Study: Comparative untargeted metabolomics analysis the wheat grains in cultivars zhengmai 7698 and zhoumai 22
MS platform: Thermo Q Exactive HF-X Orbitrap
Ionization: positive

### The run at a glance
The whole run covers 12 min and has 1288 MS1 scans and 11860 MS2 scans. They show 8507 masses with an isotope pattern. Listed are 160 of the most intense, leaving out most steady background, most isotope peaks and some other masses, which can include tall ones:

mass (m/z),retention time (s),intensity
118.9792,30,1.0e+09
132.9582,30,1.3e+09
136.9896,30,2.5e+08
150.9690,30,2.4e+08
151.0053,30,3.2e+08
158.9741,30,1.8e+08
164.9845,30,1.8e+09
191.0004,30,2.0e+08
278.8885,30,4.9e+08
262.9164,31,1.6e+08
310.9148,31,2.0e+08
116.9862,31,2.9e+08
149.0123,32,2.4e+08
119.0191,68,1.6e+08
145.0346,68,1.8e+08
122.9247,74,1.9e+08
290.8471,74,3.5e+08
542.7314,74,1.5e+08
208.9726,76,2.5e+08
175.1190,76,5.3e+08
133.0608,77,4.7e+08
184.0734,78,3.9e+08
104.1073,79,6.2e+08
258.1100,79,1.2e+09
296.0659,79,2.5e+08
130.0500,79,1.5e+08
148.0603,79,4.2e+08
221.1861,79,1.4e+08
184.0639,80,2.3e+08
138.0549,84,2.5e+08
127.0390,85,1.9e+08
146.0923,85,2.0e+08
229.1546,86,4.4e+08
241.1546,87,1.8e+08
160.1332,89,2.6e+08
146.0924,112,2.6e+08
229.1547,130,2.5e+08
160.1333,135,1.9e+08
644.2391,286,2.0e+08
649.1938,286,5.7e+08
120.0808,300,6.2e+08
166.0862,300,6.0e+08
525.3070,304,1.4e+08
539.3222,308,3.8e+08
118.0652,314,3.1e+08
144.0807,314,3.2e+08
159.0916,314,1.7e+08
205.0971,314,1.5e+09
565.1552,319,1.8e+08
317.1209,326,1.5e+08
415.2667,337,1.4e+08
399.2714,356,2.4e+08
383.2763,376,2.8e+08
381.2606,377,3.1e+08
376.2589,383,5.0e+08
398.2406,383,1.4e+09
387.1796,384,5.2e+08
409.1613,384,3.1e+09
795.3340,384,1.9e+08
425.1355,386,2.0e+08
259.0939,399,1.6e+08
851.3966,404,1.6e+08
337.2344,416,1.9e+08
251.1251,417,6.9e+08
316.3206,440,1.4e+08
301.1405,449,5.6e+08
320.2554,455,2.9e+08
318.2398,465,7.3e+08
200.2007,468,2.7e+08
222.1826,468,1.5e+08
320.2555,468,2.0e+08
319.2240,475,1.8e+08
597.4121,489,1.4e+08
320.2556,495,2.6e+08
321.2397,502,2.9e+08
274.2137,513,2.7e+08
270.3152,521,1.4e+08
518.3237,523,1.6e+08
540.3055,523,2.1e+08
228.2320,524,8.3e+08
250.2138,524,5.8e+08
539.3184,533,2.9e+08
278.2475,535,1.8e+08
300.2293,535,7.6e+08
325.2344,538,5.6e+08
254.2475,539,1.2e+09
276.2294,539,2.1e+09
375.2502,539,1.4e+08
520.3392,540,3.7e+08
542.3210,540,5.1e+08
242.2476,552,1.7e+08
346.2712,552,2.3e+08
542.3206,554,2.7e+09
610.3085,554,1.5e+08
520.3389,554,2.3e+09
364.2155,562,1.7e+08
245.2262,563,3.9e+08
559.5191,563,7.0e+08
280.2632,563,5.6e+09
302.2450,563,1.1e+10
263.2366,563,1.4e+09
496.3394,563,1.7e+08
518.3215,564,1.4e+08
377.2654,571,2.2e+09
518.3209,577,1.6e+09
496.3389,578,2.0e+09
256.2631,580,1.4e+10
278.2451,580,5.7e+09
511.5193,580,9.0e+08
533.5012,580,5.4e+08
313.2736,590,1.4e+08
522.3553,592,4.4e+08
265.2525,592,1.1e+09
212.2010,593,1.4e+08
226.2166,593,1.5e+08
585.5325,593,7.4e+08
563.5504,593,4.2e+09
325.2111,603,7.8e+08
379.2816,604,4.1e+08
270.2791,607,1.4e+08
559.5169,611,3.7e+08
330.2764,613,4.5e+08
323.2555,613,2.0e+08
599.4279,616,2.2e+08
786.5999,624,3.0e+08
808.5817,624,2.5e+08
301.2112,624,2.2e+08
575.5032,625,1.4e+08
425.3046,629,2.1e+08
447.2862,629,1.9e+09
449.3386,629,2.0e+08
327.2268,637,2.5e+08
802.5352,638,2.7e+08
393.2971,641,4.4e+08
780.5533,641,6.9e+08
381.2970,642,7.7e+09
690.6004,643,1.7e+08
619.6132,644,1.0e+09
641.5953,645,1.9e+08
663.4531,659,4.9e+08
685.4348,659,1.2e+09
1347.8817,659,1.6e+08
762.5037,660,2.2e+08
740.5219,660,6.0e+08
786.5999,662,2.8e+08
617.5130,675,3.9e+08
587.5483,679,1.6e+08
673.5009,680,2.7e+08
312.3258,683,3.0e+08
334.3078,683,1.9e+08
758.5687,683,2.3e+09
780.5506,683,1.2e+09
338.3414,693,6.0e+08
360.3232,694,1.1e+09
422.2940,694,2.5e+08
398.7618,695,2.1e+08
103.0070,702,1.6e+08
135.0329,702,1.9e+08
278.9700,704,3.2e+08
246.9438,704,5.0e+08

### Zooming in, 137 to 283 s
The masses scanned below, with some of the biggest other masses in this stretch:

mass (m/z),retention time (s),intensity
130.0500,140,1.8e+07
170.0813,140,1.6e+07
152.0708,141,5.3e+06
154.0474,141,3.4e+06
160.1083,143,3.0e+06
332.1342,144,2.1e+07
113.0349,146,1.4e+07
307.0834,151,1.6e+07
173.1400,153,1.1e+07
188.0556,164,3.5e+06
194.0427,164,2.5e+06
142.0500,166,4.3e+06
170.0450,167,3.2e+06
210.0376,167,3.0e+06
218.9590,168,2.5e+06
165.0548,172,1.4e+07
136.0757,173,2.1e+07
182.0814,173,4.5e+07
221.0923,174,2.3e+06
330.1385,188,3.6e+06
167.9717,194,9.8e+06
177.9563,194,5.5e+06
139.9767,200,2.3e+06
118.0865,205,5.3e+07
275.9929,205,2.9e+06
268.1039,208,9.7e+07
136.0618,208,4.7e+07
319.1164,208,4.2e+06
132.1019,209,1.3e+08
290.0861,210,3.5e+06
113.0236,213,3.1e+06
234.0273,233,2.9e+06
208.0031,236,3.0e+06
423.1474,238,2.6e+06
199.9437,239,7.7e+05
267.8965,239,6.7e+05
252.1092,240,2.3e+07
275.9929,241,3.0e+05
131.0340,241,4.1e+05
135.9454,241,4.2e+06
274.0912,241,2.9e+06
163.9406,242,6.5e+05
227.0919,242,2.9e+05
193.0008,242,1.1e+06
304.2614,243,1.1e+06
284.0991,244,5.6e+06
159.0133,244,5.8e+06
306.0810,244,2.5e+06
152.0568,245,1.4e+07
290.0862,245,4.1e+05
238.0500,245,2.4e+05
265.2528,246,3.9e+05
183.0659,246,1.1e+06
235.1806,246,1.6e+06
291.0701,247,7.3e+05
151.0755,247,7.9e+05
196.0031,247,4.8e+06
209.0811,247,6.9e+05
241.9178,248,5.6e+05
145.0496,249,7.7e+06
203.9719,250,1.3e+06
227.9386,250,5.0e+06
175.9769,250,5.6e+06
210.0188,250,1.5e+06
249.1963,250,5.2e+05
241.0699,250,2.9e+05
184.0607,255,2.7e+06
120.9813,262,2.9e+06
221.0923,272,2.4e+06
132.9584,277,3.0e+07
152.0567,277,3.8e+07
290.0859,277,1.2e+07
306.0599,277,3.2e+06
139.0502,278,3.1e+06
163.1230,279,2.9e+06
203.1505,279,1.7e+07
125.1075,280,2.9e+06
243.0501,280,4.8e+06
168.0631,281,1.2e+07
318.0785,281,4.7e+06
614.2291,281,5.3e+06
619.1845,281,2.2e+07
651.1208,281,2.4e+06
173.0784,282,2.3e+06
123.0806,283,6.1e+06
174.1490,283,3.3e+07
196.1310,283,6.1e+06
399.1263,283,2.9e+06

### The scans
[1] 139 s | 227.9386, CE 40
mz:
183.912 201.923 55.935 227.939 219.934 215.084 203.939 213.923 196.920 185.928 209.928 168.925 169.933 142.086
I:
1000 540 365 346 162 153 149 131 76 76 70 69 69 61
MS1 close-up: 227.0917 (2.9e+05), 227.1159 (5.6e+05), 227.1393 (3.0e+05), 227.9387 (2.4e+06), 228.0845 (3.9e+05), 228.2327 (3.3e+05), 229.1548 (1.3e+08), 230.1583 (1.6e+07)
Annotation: Reads as inorganic or metal-containing ion.

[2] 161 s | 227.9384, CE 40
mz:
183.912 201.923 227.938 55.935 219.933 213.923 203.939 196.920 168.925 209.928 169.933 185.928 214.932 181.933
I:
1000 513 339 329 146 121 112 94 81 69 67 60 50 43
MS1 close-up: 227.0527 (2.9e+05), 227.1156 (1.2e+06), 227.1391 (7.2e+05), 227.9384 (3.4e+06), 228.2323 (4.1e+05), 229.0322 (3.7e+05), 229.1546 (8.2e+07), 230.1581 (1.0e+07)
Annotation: Reads as inorganic or metal-containing ion.

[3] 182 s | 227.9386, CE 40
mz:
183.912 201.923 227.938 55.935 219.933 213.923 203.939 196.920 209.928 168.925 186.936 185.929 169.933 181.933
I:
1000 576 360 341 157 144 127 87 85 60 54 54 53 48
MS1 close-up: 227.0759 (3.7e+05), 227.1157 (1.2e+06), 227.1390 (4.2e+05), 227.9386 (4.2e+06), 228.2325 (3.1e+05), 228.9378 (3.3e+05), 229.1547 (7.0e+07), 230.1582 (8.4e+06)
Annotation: Reads as inorganic or metal-containing ion.

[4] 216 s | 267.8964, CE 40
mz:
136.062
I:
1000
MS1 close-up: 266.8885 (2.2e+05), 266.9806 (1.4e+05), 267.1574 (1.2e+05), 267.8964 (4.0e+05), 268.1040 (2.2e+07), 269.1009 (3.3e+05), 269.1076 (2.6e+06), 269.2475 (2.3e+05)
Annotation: Reads as inorganic or metal-containing ion. This scan alone may not settle the call. The spectrum may be mixed.

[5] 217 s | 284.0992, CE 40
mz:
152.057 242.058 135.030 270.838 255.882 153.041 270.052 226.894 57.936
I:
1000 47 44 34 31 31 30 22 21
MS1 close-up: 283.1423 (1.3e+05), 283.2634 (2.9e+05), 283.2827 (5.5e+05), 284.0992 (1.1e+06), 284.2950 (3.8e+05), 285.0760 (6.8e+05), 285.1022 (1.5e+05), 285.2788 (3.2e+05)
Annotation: C10H14N5O5+; most likely C10H13N5O5 as [M+H]+. No structure assigned. This ion alone may not settle the call.
Peaks: m/z 152.057 C5H6N5O+

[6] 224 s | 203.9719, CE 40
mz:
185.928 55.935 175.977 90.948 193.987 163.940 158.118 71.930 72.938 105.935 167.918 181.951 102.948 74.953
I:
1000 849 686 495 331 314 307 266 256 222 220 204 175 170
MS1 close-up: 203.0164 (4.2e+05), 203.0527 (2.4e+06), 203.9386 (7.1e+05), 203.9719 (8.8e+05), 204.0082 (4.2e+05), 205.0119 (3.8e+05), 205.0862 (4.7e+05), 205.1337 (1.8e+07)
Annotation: Reads as inorganic or metal-containing ion. The spectrum may be mixed.

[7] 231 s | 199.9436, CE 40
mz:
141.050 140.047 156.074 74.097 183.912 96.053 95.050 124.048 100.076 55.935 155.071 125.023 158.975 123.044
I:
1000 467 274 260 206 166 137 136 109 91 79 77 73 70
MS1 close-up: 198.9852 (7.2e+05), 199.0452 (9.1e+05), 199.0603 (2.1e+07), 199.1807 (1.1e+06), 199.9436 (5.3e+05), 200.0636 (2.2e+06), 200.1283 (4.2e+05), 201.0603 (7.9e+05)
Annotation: Unknown. The spectrum may be mixed.

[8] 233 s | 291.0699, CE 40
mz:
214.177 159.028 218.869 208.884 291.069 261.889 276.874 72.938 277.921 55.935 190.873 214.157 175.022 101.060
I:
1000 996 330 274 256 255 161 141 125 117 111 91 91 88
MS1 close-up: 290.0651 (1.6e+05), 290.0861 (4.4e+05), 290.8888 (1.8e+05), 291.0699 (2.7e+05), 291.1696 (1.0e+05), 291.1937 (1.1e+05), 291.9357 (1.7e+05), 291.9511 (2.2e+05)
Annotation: Composition C10H12N4NaO5+; not identified further. Much of the strong signal is not assigned to this ion. The spectrum may be mixed.

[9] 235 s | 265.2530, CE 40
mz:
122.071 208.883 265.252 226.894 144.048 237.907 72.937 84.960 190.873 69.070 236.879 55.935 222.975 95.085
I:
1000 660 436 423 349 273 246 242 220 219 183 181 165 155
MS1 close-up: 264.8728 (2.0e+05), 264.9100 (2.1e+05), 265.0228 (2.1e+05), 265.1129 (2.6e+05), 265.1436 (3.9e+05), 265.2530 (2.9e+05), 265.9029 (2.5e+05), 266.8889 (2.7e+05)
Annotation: Best ion formula, uncertain: C18H33O+. This ion alone may not settle the call. The spectrum may be mixed.

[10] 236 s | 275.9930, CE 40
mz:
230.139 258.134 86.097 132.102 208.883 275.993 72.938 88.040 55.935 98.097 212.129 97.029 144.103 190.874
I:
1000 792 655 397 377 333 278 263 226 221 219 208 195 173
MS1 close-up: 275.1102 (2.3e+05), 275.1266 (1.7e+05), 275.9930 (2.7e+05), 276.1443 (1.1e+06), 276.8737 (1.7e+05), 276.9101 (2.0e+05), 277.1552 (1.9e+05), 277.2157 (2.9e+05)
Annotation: Fragments with one fitting formula: 97.029 C5H5O2+. The spectrum may be mixed.

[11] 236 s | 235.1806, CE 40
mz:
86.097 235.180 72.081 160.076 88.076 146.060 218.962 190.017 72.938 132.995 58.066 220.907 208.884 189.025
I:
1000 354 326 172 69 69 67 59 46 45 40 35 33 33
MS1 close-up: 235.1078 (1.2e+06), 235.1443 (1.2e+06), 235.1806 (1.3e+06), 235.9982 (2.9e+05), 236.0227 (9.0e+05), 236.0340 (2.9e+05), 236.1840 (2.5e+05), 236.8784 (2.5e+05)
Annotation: C14H23N2O+; most likely C14H22N2O as [M+H]+. No structure assigned. Class: Carboxylic acids and derivatives.
Peaks: m/z 235.180 precursor; m/z 88.076 C4H10NO+; m/z 86.097 C5H12N+; m/z 72.081 C4H10N+

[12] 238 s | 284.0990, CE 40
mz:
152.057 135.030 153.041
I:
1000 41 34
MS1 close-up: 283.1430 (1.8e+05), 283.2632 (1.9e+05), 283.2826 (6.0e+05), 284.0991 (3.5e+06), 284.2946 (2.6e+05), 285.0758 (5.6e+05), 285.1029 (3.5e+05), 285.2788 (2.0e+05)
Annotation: C10H14N5O5+; most likely C10H13N5O5 as [M+H]+. No structure assigned. Class: Purine nucleosides.
Ranked candidates for C10H13N5O5 [M+H]+: Guanosine, Nc1nc2c(ncn2C2OC(CO)C(O)C2O)c(=O)[nH]1, p=0.38; something else, p=0.62
Peaks: m/z 152.057 C5H6N5O+; m/z 135.030 C5H3N4O+

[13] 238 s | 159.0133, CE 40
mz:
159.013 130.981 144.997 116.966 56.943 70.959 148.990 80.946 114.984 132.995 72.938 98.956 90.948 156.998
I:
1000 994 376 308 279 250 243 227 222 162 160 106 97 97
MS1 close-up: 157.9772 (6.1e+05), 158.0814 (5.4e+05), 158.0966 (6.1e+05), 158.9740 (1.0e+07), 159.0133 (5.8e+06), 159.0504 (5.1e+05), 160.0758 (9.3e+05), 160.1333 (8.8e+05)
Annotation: Reads as inorganic or metal-containing ion. The spectrum may be mixed.

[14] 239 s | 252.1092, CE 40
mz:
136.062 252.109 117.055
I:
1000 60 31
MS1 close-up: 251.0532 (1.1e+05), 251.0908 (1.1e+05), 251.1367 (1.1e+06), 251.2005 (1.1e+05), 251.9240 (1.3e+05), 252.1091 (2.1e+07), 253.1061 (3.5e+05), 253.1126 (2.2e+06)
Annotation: [M+H]+ of C10H13N5O3; best candidate, uncertain: Deoxyadenosine, Nc1ncnc2c1ncn2C1CC(O)C(CO)O1.
Ranked candidates for C10H13N5O3 [M+H]+: Deoxyadenosine, Nc1ncnc2c1ncn2C1CC(O)C(CO)O1, p=0.56; 5'-deoxyadenosine, CC1OC(n2cnc3c(N)ncnc32)C(O)C1O, p=0.05; something else, p=0.39
Peaks: m/z 252.109 precursor; m/z 136.062 C5H6N5+

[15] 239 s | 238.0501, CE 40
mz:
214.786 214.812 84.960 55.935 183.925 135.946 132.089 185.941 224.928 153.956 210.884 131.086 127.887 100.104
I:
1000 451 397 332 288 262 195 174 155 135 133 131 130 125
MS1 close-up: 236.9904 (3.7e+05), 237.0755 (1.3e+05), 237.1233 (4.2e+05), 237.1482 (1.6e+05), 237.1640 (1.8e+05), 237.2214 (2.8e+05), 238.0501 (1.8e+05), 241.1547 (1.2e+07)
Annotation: Reads as inorganic or metal-containing ion. The spectrum may be mixed.

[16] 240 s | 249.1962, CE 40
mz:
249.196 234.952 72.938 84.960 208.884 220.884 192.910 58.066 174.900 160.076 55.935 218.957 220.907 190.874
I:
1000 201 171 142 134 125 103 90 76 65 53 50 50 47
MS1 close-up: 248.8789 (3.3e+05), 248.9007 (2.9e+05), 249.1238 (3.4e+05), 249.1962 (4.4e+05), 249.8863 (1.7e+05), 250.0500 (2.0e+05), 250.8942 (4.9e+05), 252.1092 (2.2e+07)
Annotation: Reads as inorganic or metal-containing ion. The spectrum may be mixed.

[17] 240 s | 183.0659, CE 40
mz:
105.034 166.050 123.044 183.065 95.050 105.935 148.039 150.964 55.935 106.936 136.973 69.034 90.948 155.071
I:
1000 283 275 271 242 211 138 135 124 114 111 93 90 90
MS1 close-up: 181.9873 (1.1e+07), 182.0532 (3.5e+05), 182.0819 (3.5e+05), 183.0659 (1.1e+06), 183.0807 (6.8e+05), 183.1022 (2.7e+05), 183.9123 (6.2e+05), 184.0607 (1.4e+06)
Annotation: Composition C9H11O4+; not identified further.
Peaks: m/z 183.065 precursor; m/z 155.071 C8H11O3+; m/z 123.044 C7H7O2+; m/z 105.034 C7H5O+; m/z 95.050 C6H7O+; m/z 69.034 C4H5O+

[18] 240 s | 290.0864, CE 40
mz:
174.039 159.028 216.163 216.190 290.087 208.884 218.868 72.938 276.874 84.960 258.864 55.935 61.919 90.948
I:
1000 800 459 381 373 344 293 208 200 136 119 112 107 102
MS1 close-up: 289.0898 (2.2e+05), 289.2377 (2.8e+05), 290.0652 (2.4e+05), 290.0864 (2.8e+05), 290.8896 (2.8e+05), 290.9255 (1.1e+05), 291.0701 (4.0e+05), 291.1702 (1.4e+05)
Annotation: C10H13N5NaO4+; most likely C10H13N5O4 as [M+Na]+. No structure assigned. Much of the strong signal is not assigned to this ion.

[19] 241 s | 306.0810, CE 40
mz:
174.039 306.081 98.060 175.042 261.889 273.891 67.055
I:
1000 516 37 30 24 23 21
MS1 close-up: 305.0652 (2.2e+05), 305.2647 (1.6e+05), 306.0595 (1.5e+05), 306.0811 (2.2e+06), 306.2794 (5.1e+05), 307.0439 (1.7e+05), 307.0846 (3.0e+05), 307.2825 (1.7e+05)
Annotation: This mass peaks at the same time as that of scan 5, and the two masses fit one molecule, C10H13N5O5, as [M+H]+ there and [M+Na]+ here. [M+Na]+ of C10H13N5O5; probably Guanosine, Nc1nc2c(ncn2C2OC(CO)C(O)C2O)c(=O)[nH]1 or a near isomer. Class: Purine nucleosides.
Ranked candidates for C10H13N5O5 [M+Na]+: Guanosine, Nc1nc2c(ncn2C2OC(CO)C(O)C2O)c(=O)[nH]1, p=0.38; something else, p=0.62
Peaks: m/z 306.081 precursor; m/z 174.039 C5H5N5NaO+

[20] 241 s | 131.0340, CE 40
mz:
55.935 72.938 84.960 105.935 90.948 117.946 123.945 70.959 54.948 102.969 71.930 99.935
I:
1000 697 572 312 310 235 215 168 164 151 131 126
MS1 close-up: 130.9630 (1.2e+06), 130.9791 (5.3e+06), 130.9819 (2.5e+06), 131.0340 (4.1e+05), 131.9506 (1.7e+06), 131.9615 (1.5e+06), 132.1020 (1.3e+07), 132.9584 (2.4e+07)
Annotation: Reads as inorganic or metal-containing ion. The spectrum may be mixed.

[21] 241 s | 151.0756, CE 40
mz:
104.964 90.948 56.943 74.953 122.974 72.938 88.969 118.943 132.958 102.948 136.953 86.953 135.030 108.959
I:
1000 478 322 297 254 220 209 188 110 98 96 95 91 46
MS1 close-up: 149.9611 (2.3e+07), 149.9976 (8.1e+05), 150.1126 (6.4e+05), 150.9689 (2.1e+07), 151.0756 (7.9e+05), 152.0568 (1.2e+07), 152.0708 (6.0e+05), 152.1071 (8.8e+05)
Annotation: Reads as inorganic or metal-containing ion. The spectrum may be mixed.

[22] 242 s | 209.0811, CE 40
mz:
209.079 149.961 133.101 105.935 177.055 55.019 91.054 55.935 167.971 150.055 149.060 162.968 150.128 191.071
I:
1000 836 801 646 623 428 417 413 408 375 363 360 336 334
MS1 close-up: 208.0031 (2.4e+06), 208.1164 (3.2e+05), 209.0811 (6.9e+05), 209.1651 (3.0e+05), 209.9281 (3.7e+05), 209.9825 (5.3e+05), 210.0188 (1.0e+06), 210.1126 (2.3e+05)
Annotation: Losses from the precursor: H2O to 191.071, CH4O to 177.055, C2H4O2 to 149.060. Fragments with one fitting formula: 133.101 C10H13+, 91.054 C7H7+, 55.019 C3H3O+. The spectrum may be mixed.

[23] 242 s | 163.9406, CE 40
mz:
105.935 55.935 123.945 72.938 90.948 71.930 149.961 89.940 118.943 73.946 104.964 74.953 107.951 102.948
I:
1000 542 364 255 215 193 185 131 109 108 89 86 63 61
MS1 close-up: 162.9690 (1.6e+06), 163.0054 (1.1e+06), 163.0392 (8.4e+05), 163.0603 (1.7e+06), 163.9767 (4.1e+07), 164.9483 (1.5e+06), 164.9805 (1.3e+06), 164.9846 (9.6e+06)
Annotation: Reads as inorganic or metal-containing ion. The spectrum may be mixed.

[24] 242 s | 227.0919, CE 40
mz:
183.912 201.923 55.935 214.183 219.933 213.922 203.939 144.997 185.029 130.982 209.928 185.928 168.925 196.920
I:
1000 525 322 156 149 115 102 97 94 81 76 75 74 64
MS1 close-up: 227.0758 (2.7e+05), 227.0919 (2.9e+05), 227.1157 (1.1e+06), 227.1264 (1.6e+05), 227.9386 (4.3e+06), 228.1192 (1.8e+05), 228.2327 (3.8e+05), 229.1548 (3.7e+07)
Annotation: Best ion formula, uncertain: C11H15O5+. This ion alone may not settle the call. Much of the strong signal is not assigned to this ion. The spectrum may be mixed.

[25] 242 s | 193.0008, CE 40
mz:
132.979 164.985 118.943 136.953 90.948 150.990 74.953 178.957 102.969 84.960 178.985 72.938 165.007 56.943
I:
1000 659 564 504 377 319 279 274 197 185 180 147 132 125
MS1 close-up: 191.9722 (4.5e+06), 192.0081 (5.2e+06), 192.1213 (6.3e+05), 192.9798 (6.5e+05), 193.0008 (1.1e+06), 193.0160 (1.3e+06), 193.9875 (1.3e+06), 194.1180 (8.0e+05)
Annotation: Reads as inorganic or metal-containing ion. The spectrum may be mixed.

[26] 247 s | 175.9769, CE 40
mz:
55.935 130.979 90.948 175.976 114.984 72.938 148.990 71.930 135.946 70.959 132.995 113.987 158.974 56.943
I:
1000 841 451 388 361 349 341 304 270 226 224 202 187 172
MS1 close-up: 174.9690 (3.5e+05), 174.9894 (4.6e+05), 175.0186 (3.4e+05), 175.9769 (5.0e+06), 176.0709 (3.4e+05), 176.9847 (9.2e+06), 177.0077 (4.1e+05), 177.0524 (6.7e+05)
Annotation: Reads as inorganic or metal-containing ion.

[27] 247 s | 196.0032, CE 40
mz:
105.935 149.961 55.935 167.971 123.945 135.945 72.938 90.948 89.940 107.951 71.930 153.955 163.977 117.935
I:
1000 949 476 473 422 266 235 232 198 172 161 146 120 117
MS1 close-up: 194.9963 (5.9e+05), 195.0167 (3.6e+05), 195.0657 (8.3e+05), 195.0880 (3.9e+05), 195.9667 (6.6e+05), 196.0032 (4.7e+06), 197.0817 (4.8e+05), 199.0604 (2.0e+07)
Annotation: Reads as inorganic or metal-containing ion.

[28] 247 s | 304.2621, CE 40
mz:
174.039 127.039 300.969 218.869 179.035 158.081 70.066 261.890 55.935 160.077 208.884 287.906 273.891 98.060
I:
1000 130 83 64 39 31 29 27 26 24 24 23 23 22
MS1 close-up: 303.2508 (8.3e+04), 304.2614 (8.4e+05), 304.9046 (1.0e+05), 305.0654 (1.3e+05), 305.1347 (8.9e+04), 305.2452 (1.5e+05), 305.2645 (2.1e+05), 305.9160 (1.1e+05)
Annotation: Composition C18H35NNaO+; not identified further. This ion alone may not settle the call. Much of the strong signal is not assigned to this ion.

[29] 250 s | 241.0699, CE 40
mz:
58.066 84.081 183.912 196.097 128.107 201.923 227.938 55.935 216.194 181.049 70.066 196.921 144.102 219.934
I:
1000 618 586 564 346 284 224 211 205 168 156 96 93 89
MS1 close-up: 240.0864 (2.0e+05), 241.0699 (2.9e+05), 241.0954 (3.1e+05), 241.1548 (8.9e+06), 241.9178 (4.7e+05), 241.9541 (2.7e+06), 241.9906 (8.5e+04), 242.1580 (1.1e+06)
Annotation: Fragments with one fitting formula: 70.066 C4H8N+, 58.066 C3H8N+. The spectrum may be mixed.

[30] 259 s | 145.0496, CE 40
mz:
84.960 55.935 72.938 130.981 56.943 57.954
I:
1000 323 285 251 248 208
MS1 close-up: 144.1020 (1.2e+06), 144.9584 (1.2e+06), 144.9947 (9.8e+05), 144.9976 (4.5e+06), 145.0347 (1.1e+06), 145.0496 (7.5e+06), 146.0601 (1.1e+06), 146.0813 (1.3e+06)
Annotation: Reads as inorganic or metal-containing ion. The spectrum may be mixed.

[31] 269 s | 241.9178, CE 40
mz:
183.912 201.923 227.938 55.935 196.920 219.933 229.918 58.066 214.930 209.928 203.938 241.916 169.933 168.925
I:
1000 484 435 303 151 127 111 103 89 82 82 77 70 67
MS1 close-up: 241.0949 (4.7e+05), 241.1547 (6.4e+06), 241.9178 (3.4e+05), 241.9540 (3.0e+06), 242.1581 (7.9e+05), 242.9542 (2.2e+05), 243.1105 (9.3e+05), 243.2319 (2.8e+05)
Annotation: Reads as inorganic or metal-containing ion. The spectrum may be mixed.

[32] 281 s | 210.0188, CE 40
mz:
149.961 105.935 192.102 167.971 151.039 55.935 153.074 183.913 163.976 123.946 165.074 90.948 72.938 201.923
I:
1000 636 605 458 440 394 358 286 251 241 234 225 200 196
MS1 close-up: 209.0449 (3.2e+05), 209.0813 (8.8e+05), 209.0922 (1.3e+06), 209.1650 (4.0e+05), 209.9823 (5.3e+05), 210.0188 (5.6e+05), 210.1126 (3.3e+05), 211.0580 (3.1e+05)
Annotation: Reads as inorganic or metal-containing ion. The spectrum may be mixed.

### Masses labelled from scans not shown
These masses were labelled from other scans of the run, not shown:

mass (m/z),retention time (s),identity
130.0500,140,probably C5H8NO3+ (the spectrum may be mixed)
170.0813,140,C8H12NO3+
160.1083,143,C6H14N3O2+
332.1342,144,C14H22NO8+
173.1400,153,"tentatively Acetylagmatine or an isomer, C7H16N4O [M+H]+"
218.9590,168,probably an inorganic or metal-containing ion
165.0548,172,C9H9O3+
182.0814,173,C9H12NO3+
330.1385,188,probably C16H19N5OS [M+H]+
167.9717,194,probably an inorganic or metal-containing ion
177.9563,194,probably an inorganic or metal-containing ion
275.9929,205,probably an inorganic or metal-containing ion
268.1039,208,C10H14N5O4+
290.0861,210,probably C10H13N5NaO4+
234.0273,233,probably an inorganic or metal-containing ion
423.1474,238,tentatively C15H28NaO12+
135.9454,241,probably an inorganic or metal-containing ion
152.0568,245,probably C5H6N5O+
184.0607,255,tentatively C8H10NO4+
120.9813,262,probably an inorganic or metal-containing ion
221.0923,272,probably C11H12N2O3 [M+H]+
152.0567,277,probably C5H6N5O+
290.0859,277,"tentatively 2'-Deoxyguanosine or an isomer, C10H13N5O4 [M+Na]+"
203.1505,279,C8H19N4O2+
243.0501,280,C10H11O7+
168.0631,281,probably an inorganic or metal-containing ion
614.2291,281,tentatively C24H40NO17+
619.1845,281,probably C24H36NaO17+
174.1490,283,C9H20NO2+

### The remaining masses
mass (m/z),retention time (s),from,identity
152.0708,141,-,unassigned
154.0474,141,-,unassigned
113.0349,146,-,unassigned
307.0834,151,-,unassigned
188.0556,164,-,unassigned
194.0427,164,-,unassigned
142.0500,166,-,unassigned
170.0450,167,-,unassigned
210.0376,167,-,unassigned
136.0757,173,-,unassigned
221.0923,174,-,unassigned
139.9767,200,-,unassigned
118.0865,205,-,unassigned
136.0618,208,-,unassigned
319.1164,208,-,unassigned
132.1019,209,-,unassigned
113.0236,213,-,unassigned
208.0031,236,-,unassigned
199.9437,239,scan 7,unassigned
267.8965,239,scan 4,probably an inorganic or metal-containing ion
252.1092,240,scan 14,"tentatively Deoxyadenosine, C10H13N5O3 [M+H]+"
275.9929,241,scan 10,unassigned
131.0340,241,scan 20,probably an inorganic or metal-containing ion
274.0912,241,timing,probably [M+Na]+ of the molecule that gives 252.1092 (tentatively Deoxyadenosine)
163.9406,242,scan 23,probably an inorganic or metal-containing ion
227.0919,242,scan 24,tentatively C11H15O5+ (the spectrum may be mixed)
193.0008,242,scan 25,probably an inorganic or metal-containing ion
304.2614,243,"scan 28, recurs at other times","probably C18H35NNaO+ (the spectrum may be mixed) (perhaps background, or a peak's tail)"
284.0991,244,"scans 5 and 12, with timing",probably [M+H]+ of the molecule that gives 306.0810 (likely Guanosine or an isomer)
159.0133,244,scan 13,probably an inorganic or metal-containing ion
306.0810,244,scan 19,"likely Guanosine or an isomer, C10H13N5O5 [M+Na]+"
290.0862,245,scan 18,probably C10H13N5O4 [M+Na]+ (the spectrum may be mixed)
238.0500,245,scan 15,probably an inorganic or metal-containing ion
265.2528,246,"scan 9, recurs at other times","tentatively C18H33O+ (the spectrum may be mixed) (perhaps background, or a peak's tail)"
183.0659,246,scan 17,C9H11O4+
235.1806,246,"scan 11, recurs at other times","probably C14H22N2O [M+H]+ (perhaps background, or a peak's tail)"
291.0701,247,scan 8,probably C10H12N4NaO5+ (the spectrum may be mixed)
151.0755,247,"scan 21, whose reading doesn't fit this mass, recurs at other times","unassigned (perhaps background, or a peak's tail)"
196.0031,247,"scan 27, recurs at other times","probably an inorganic or metal-containing ion (perhaps background, or a peak's tail)"
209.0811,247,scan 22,unassigned
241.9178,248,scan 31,probably an inorganic or metal-containing ion
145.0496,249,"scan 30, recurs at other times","probably an inorganic or metal-containing ion (perhaps background, or a peak's tail)"
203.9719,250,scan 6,probably an inorganic or metal-containing ion
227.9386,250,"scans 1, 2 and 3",probably an inorganic or metal-containing ion
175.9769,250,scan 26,probably an inorganic or metal-containing ion
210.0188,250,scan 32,probably an inorganic or metal-containing ion
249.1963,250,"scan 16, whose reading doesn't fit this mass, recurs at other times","unassigned (perhaps background, or a peak's tail)"
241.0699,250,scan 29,unassigned
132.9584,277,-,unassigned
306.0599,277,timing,probably [M+K]+ of the molecule that gives 290.0859 (tentatively 2'-Deoxyguanosine or an isomer)
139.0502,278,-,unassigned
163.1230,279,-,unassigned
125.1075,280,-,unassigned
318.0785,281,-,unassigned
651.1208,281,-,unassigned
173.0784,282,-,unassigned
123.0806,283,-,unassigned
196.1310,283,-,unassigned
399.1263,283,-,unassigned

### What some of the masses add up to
- At 240 s, 2 masses probably come from one molecule, tentatively Deoxyadenosine (C10H13N5O3): 252.1092 [M+H]+ and 274.0912 [M+Na]+.
- At 244 s, 2 masses probably come from one molecule, likely Guanosine or an isomer (C10H13N5O5): 306.0810 [M+Na]+ and 284.0991 [M+H]+.
- At 277 s, 2 masses probably come from one molecule, tentatively 2'-Deoxyguanosine or an isomer (C10H13N5O4): 290.0859 [M+Na]+ and 306.0599 [M+K]+.